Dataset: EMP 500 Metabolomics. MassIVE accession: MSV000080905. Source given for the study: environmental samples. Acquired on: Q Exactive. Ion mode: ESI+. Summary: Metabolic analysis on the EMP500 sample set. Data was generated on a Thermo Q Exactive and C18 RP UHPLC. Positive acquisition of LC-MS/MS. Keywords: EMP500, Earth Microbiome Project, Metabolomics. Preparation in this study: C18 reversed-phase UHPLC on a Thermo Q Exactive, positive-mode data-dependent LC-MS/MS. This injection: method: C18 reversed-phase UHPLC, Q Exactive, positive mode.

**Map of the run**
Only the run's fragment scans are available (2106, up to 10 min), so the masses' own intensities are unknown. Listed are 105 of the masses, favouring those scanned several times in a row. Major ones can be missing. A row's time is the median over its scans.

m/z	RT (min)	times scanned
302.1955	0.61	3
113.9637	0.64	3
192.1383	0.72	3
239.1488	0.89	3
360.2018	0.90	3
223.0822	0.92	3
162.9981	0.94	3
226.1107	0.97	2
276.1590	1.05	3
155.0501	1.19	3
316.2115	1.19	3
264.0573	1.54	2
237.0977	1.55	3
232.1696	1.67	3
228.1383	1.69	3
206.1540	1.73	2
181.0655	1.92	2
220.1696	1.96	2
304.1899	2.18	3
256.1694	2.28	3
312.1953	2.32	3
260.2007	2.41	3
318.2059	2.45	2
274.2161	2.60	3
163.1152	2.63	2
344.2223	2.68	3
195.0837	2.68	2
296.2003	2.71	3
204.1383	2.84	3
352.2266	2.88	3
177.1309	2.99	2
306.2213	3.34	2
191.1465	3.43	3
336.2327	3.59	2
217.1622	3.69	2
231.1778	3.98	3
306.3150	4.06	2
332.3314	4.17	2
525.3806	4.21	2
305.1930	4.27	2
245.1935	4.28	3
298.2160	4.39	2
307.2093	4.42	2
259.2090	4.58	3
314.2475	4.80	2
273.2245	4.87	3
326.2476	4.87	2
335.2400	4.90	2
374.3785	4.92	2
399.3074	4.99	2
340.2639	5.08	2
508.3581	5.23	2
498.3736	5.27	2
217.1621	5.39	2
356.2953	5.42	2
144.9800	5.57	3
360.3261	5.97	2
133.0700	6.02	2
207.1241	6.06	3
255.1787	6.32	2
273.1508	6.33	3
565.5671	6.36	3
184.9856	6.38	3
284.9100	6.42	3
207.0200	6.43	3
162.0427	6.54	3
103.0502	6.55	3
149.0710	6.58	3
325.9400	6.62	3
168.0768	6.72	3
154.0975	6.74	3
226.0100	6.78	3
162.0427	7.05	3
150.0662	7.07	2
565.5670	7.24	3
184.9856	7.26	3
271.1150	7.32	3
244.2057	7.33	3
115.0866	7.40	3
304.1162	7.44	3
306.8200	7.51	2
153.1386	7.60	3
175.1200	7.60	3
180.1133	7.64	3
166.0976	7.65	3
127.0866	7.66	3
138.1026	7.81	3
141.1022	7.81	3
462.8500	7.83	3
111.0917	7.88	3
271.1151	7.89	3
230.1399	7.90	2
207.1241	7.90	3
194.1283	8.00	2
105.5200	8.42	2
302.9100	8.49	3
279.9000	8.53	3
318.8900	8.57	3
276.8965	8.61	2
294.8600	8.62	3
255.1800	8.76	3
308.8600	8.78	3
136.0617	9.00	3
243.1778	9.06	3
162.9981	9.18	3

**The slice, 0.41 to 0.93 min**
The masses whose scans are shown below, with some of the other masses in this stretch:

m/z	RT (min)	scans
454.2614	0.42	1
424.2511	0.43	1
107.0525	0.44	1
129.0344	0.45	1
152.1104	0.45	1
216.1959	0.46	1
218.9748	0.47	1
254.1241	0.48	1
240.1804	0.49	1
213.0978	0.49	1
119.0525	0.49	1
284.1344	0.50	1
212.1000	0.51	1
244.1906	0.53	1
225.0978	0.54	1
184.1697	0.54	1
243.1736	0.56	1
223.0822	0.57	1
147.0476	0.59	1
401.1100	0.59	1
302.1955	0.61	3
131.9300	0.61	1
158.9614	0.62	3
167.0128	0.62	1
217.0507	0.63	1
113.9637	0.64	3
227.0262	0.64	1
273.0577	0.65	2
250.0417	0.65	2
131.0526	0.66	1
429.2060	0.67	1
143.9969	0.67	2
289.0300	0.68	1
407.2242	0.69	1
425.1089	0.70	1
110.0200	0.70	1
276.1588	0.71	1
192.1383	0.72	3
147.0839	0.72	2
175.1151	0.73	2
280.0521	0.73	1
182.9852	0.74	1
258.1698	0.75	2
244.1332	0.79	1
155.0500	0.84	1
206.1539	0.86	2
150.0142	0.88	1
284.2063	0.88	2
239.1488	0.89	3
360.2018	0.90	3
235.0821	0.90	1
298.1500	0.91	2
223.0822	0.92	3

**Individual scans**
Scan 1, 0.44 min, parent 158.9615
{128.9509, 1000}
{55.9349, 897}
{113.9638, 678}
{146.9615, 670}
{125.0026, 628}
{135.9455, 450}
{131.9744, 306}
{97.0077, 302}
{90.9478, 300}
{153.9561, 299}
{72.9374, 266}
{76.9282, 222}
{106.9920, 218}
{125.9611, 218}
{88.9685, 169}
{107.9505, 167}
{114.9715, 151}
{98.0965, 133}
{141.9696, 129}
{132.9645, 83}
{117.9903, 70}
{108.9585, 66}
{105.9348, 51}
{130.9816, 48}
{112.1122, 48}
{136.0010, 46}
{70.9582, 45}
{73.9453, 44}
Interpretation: Reads as salt cluster ion. Confidence 0.80.

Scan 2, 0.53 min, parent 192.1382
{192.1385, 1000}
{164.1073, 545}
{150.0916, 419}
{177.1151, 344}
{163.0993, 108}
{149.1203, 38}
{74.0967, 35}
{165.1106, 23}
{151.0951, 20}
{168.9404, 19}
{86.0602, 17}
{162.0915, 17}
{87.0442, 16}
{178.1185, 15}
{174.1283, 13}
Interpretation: Likely formula C12H17NO ([M+H]+, ion C12H18NO+). Confidence 0.83.

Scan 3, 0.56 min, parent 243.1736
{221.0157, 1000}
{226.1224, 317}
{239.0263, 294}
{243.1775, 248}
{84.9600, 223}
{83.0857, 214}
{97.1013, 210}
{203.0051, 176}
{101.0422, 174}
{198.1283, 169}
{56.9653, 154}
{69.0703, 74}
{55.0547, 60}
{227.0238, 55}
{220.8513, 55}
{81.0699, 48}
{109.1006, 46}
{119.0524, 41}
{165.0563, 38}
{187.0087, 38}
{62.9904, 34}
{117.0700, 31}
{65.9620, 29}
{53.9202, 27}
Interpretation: Low-mass fragments fit 97.1013 C7H13+, 83.0857 C6H11+, 69.0703 C5H9+, 55.0547 C4H7+. No confident formula. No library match.

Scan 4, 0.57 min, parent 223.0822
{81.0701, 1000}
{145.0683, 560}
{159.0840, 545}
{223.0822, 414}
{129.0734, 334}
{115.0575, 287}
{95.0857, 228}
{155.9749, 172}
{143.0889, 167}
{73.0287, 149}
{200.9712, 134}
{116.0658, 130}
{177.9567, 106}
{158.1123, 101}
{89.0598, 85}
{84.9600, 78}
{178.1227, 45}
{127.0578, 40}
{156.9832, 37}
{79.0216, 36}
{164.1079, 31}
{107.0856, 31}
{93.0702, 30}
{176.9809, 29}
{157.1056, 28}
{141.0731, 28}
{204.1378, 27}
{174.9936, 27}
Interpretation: Best ion formula, uncertain: C9H19O2S2+. Confidence 0.54.

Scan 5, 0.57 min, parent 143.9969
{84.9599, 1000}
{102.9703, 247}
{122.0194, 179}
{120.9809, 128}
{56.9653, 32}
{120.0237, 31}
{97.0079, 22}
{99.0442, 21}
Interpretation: Reads as inorganic or metal-containing ion. Confidence 0.80.

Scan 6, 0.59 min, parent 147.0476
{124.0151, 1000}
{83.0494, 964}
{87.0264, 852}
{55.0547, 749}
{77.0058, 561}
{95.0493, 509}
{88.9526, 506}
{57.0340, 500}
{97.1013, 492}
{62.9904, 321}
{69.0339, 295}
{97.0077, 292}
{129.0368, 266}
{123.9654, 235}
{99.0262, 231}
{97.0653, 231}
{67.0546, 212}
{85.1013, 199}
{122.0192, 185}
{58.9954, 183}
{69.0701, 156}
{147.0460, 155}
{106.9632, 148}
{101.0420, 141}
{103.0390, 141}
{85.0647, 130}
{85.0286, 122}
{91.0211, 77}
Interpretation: Precursor loses H2O to 129.0368, CH2O2 to 101.0420, C2H4O2 to 87.0264. Likely formula C6H10O2S ([M+H]+, ion C6H11O2S+). Confidence 0.84.

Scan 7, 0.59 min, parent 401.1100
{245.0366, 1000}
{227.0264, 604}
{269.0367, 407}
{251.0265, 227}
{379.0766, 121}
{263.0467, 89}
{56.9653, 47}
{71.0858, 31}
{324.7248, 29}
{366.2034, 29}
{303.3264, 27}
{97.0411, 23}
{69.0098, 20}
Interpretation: Candidate ion formulas, none certain: C16H22N2O8P+ 0.21. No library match.

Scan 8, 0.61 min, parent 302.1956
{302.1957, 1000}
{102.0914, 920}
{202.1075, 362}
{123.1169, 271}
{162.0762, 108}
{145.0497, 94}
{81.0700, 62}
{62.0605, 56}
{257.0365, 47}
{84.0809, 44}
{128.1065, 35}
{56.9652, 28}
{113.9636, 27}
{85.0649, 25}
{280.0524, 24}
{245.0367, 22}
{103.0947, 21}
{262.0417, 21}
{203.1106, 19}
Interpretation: [M+H]+ of C15H27NO5; a weak lead is CC1(C)CC(OC(=O)CCC(=O)O)CC(C)(C)N1CCO or something close to it. Confidence 0.51.

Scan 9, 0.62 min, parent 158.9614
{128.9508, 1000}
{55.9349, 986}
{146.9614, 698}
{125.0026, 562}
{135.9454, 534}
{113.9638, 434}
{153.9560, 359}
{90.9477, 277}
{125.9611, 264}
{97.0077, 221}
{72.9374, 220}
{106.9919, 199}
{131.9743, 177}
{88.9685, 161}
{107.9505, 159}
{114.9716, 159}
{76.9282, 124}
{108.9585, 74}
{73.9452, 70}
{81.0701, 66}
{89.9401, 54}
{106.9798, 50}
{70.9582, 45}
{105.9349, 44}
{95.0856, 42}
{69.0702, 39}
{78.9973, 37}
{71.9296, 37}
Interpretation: Reads as salt cluster ion. Confidence 0.80.

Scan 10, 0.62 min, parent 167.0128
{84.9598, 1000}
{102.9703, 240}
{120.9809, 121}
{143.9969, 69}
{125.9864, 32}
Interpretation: Reads as inorganic or metal-containing ion. Confidence 0.80.

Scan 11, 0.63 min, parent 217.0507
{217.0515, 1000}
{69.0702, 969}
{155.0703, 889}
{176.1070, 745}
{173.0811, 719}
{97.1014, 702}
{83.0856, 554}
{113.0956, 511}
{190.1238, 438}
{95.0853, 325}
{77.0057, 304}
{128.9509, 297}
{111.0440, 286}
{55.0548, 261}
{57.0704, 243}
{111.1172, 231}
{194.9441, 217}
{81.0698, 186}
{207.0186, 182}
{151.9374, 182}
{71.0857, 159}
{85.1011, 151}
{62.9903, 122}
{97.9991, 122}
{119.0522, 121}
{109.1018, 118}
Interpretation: Best ion formula, uncertain: C7H14NaO4S+. This ion alone may not settle the call. Confidence 0.61.

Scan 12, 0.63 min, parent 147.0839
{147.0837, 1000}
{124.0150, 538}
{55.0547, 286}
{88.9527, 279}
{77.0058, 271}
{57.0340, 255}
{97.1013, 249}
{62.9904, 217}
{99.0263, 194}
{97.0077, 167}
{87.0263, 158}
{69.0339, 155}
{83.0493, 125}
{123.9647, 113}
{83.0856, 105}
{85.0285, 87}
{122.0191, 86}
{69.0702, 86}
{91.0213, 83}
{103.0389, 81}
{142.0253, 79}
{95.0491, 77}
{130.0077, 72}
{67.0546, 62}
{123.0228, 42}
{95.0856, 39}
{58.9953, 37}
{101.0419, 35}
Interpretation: Precursor loses C4H8 to 91.0213. Likely formula C7H14OS ([M+H]+, ion C7H15OS+). Confidence 0.80.

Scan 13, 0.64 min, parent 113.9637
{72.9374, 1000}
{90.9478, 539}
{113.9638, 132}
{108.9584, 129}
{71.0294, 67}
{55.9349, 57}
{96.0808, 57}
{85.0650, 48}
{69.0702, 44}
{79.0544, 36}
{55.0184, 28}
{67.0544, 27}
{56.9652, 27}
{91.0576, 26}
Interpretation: Likely iron adduct ion: FeC2H4NO+. Confidence 0.97.

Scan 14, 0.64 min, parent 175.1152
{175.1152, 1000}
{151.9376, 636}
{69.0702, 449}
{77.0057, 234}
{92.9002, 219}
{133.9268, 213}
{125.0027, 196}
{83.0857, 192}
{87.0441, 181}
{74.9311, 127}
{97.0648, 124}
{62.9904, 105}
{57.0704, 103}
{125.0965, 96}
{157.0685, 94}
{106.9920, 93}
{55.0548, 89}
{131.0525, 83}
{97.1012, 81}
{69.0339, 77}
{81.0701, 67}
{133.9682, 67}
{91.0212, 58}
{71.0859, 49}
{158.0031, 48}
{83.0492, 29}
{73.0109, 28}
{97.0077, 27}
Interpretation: Best ion formula, uncertain: C9H19OS+.

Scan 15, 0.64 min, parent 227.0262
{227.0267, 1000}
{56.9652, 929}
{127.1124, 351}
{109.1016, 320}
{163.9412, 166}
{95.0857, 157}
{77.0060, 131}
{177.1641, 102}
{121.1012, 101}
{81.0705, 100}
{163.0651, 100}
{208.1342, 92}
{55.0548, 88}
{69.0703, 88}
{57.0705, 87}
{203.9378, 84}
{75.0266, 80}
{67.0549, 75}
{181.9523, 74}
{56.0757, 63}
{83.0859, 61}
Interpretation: No confident formula. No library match.

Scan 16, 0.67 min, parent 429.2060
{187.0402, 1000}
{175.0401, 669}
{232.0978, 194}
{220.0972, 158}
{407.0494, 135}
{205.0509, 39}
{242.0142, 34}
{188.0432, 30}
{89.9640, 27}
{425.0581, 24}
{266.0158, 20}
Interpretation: Candidate ion formulas, none certain: C20H33N2O6S+ 0.15. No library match.

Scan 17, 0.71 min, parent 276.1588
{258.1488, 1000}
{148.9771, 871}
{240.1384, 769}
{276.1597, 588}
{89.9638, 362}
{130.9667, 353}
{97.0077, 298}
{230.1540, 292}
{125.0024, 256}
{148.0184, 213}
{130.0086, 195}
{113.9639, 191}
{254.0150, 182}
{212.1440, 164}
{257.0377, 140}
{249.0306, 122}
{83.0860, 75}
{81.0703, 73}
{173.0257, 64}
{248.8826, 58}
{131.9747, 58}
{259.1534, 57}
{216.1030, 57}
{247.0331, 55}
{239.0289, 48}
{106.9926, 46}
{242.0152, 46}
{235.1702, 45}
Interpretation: Precursor loses H2O to 258.1488, 2 H2O to 240.1384, CH2O2 to 230.1540, CH2O2 + H2O to 212.1440. Best ion formula, uncertain: C16H22NO3+.

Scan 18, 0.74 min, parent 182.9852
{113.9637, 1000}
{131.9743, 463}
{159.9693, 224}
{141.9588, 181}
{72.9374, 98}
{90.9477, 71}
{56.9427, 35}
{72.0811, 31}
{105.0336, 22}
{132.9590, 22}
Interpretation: Reads as inorganic or metal-containing ion. Confidence 0.80.

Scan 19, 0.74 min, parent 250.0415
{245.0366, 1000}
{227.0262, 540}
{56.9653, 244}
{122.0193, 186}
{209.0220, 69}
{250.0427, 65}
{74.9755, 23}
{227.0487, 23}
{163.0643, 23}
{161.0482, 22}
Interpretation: Likely calcium adduct ion: CaC7H16NO4S+. Confidence 0.64.

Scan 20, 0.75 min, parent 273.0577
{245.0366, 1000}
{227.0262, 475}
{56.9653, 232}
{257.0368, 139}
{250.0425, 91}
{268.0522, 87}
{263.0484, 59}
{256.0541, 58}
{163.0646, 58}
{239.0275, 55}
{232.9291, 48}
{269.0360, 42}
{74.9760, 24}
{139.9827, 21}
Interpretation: Composition C9H14NaO8+; not identified further. A better scan would help confirm this. Some main peaks are unassigned, so the spectrum may be mixed.

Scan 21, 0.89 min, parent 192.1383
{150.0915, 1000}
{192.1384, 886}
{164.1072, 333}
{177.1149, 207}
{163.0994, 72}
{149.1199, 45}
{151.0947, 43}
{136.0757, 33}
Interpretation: Likely formula C12H17NO ([M+H]+, ion C12H18NO+). Confidence 0.83.

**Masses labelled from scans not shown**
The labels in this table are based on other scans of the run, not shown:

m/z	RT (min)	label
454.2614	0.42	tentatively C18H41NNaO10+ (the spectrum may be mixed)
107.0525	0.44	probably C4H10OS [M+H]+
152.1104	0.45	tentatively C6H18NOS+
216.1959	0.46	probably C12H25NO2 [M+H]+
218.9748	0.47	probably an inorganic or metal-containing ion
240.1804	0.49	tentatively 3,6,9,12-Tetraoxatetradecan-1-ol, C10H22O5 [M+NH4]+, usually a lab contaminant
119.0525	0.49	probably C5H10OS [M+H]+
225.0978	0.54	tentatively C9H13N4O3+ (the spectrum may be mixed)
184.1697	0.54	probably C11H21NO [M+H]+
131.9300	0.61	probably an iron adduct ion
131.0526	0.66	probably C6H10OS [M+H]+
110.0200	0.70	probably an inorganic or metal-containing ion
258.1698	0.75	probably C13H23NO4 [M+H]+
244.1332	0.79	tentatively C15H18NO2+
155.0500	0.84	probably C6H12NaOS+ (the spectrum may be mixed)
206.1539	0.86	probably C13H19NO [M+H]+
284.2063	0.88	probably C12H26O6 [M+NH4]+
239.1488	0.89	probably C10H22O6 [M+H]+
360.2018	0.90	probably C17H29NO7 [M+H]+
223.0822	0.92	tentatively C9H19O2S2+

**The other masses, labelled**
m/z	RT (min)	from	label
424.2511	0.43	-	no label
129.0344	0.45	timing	probably [M+Na]+ of the molecule that gives 107.0525 (C4H10OS)
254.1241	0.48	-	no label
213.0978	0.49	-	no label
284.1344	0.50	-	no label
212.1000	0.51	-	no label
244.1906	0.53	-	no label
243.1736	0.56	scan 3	no label
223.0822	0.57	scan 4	tentatively C9H19O2S2+
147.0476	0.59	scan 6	probably C6H10O2S [M+H]+
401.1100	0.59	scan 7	no label
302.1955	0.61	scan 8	tentatively CC1(C)CC(OC(=O)CCC(=O)O)CC(C)(C)N1CCO or an isomer, C15H27NO5 [M+H]+, usually a lab contaminant
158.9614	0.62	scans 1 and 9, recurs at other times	probably a salt cluster ion (perhaps background, or a peak's tail)
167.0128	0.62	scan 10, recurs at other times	probably an inorganic or metal-containing ion (perhaps background, or a peak's tail)
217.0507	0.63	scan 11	tentatively C7H14NaO4S+
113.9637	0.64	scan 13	probably an iron adduct ion
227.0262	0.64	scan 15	no label
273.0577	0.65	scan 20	probably C9H14NaO8+ (the spectrum may be mixed)
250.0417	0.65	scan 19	probably a calcium adduct ion
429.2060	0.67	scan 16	no label
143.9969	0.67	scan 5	probably an inorganic or metal-containing ion
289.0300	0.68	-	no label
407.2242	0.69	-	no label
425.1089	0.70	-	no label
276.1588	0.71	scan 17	tentatively C16H22NO3+
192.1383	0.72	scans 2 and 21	probably C12H17NO [M+H]+
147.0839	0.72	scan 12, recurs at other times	probably C7H14OS [M+H]+ (perhaps background, or a peak's tail)
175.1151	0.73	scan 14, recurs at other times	tentatively C9H19OS+ (perhaps background, or a peak's tail)
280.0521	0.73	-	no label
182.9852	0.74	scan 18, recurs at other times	probably an inorganic or metal-containing ion (perhaps background, or a peak's tail)
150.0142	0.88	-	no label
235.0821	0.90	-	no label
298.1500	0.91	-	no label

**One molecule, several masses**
- At 0.44 min, 2 masses probably come from one molecule, C4H10OS: 107.0525 [M+H]+ and 129.0344 [M+Na]+.